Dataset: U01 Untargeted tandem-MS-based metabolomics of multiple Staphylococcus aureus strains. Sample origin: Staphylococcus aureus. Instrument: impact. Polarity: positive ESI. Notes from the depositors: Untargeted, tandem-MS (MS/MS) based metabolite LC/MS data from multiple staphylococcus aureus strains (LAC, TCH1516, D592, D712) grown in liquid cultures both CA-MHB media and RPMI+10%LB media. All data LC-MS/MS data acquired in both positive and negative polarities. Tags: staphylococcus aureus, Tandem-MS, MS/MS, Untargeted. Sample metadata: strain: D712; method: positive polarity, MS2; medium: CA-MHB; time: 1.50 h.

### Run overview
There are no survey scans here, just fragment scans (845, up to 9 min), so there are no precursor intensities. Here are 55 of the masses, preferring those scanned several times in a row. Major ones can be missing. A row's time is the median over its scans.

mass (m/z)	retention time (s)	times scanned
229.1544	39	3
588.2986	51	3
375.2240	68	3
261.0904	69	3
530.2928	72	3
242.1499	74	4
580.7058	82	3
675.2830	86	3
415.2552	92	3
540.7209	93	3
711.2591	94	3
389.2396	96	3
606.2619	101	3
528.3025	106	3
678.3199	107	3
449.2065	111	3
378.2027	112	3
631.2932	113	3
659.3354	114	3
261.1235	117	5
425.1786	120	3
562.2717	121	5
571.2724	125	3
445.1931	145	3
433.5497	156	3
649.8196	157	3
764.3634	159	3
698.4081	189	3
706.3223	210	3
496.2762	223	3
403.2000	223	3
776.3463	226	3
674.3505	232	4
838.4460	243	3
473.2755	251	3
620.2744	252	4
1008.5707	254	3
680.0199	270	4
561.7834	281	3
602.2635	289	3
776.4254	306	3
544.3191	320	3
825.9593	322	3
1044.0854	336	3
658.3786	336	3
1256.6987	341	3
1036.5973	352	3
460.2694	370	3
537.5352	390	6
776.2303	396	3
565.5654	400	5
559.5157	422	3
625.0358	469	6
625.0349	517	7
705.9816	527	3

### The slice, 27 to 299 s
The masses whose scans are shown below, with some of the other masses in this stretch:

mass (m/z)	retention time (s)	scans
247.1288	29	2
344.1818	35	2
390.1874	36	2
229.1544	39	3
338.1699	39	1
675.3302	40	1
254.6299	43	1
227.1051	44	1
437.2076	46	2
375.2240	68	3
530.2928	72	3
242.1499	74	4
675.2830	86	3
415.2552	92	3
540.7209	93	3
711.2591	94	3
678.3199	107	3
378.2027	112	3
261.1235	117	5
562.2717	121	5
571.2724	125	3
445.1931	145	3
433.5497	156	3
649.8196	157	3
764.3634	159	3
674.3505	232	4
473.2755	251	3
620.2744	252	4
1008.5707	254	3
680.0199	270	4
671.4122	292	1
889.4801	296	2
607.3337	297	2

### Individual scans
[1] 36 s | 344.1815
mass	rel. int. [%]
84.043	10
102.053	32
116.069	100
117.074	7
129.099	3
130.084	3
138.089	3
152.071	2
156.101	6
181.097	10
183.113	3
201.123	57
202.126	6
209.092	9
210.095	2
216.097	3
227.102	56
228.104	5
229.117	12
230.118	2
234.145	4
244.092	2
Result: Assigned product ions: 227.102 C10H15N2O4+, 201.123 C9H17N2O3+, 116.069 C5H10NO2+. Tentatively Glu-Val-Pro, CC(C)C(NC(=O)C(N)CCC(=O)O)C(=O)N1CCCC1C(=O)O or a related isomer (C15H25N3O6, [M+H]+). Likely class: Carboxylic acids and derivatives.

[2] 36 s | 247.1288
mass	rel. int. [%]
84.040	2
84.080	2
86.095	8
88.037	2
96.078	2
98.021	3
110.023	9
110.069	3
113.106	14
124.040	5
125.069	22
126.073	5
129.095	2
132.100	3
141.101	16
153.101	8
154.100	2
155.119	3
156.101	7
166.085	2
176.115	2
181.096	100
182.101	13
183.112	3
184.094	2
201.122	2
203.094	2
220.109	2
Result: Assigned ions: 181.096 C9H13N2O2+, 153.101 C8H13N2O+, 141.101 C7H13N2O+, 125.069 C6H9N2O+, 113.106 C6H13N2+, 110.023 C5H4NO2+. Tentatively aspartylleucine, CC(C)CC(NC(=O)C(N)CC(=O)O)C(=O)O or a related isomer (C10H18N2O5, [M+H]+). Likely class: Carboxylic acids and derivatives.

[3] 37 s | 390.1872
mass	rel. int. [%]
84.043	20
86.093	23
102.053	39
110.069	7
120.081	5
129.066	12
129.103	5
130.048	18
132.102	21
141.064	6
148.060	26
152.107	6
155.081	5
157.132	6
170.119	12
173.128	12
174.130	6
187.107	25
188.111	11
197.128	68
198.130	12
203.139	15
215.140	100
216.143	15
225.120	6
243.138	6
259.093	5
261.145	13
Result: Assigned product ions: 197.128 C10H17N2O2+, 187.107 C8H15N2O3+, 148.060 C5H10NO4+, 102.053 C4H8NO2+. Tentatively Glu-Leu-Glu, CC(C)CC(NC(=O)C(N)CCC(=O)O)C(=O)NC(CCC(=O)O)C(=O)O or a related isomer (C16H27N3O8, [M+H]+).
Structure candidates for C16H27N3O8 [M+H]+, most likely first: Glu-Leu-Glu, CC(C)CC(NC(=O)C(N)CCC(=O)O)C(=O)NC(CCC(=O)O)C(=O)O, p=21%; something else, p=79%

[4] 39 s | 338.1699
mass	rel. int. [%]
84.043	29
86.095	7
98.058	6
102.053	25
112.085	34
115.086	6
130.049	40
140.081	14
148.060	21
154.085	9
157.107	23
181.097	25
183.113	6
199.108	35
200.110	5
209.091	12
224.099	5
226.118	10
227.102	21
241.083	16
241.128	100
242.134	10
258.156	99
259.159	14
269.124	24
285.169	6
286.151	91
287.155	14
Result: Low-mass fragments fit 115.086 C5H11N2O+, 86.095 C5H12N+.

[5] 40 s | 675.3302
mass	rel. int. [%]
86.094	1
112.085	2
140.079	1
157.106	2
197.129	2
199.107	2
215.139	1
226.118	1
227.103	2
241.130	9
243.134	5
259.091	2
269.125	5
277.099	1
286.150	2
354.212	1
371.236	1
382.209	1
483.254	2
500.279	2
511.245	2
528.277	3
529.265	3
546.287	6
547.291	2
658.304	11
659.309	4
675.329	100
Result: Peaks explained: 658.304 C27H44N7O12+, 226.118 C10H16N3O3+, 215.139 C10H19N2O3+, 199.107 C9H15N2O3+. Likely formula C27H46N8O12 ([M+H]+, ion C27H47N8O12+). Likely class: Polypeptides.
Structure candidates for C27H46N8O12 [M+H]+, most likely first: CC(C)CC(NC(=O)C(CCC(=O)O)NC(=O)C(N)CCCN=C(N)N)C(=O)NC(CCC(=O)O)C(=O)NC(CCC(=O)O)C(=O)O, p=16%; CCC(C)C(NC(=O)C(CCC(=O)O)NC(=O)C(N)CCCNC(=N)N)C(=O)NC(CCC(=O)O)C(=O)NC(CCC(=O)O)C(=O)O (in silico), p=5%; something else, p=79%

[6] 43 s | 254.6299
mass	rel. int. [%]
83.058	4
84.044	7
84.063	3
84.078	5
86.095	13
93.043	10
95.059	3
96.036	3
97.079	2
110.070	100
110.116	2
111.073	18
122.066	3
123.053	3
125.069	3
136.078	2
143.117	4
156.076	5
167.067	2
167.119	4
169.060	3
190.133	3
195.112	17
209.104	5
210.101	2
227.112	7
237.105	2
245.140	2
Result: Not annotated.

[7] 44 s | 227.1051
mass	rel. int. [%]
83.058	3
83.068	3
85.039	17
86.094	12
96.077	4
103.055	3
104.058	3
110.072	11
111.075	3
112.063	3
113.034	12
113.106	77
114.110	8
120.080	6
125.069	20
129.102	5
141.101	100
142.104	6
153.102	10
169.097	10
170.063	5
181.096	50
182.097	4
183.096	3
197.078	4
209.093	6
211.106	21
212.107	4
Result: Low-mass fragments fit 113.106 C6H13N2+.

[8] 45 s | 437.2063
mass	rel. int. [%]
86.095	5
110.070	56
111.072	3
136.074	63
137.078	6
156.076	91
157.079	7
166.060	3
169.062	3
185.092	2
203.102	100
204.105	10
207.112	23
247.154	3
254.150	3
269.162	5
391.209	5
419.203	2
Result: Likely formula C20H28N4O7 ([M+H]+, ion C20H29N4O7+). This scan alone may not settle the call.
Structure candidates for C20H28N4O7 [M+H]+, most likely first: CC(NC(=O)C(N)Cc1ccc(O)cc1)C(=O)N1CCCC1C(=O)NC(CO)C(=O)O (in silico), p=10%; something else, p=90%

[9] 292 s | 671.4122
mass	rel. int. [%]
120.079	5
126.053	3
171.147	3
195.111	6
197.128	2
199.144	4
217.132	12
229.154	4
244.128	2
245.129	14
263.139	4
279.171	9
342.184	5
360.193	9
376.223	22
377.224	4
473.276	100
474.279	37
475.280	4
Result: Fragment formulas: 473.276 C25H37N4O5+, 342.184 C24H24NO+, 245.129 C14H17N2O2+, 217.132 C13H17N2O+, 195.111 C10H15N2O2+, 120.079 C8H10N+. Tentatively CC(C)CC(NC(=O)C(Cc1ccccc1)NC(=O)C1CCCN1C(=O)C1CCCN1C(=O)C(NC(=O)C(N)C(C)C)C(C)C)C(=O)O or a related isomer (C35H54N6O7, [M+H]+). Likely class: Polypeptides.

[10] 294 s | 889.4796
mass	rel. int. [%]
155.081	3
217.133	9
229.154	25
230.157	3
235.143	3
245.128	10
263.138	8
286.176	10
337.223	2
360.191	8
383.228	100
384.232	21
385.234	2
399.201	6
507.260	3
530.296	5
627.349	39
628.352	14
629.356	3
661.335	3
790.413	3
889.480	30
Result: Fragments: 263.138 C14H19N2O3+, 229.154 C11H21N2O3+, 217.133 C13H17N2O+. Tentatively CCC(C)C(NC(=O)C1CCCN1C(=O)CNC(=O)C1CCCN1C(=O)C(Cc1ccccc1)NC(=O)C1CCCN1C(=O)C(Cc1ccc(O)cc1)NC(=O)C(N)C(C)C)C(=O)O or a related isomer (C46H64N8O10, [M+H]+). Likely class: Carboxylic acids and derivatives.
Structure candidates for C46H64N8O10 [M+H]+, most likely first: CCC(C)C(NC(=O)C1CCCN1C(=O)CNC(=O)C1CCCN1C(=O)C(Cc1ccccc1)NC(=O)C1CCCN1C(=O)C(Cc1ccc(O)cc1)NC(=O)C(N)C(C)C)C(=O)O, p=38%; something else, p=62%

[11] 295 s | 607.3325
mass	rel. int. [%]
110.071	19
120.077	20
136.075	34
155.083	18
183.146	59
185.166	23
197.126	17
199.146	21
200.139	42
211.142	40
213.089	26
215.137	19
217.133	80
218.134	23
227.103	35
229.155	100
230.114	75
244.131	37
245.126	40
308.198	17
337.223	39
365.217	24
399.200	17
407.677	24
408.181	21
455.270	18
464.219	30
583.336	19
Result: Unassigned.

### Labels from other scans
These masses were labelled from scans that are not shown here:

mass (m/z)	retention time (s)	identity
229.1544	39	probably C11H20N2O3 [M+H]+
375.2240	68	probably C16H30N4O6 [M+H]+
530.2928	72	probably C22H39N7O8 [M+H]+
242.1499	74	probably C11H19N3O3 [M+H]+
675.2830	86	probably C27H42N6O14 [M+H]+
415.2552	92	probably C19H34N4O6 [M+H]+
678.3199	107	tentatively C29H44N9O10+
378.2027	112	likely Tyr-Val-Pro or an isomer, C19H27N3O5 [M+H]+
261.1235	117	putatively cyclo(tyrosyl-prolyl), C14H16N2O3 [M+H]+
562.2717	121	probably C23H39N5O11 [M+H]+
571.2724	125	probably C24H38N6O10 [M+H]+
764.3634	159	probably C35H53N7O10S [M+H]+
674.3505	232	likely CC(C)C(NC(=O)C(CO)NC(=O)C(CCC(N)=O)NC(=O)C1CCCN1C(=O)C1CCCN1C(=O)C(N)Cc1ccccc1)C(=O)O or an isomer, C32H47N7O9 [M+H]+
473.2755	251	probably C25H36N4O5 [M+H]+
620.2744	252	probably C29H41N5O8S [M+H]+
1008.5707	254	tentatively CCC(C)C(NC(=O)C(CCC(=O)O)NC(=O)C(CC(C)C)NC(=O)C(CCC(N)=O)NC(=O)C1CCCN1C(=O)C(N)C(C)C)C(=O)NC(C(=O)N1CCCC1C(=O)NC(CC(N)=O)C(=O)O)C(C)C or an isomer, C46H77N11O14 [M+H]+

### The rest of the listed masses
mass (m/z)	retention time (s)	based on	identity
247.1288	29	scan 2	tentatively aspartylleucine or an isomer, C10H18N2O5 [M+H]+
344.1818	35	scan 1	tentatively Glu-Val-Pro or an isomer, C15H25N3O6 [M+H]+
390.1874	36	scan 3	tentatively Glu-Leu-Glu or an isomer, C16H27N3O8 [M+H]+
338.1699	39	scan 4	unknown
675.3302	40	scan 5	probably C27H46N8O12 [M+H]+
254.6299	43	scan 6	unknown
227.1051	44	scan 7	unknown
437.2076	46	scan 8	probably C20H28N4O7 [M+H]+
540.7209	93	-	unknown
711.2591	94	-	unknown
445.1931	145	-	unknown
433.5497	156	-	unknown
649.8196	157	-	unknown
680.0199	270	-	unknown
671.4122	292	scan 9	tentatively CC(C)CC(NC(=O)C(Cc1ccccc1)NC(=O)C1CCCN1C(=O)C1CCCN1C(=O)C(NC(=O)C(N)C(C)C)C(C)C)C(=O)O or an isomer, C35H54N6O7 [M+H]+
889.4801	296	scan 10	tentatively CCC(C)C(NC(=O)C1CCCN1C(=O)CNC(=O)C1CCCN1C(=O)C(Cc1ccccc1)NC(=O)C1CCCN1C(=O)C(Cc1ccc(O)cc1)NC(=O)C(N)C(C)C)C(=O)O or an isomer, C46H64N8O10 [M+H]+
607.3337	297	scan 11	unknown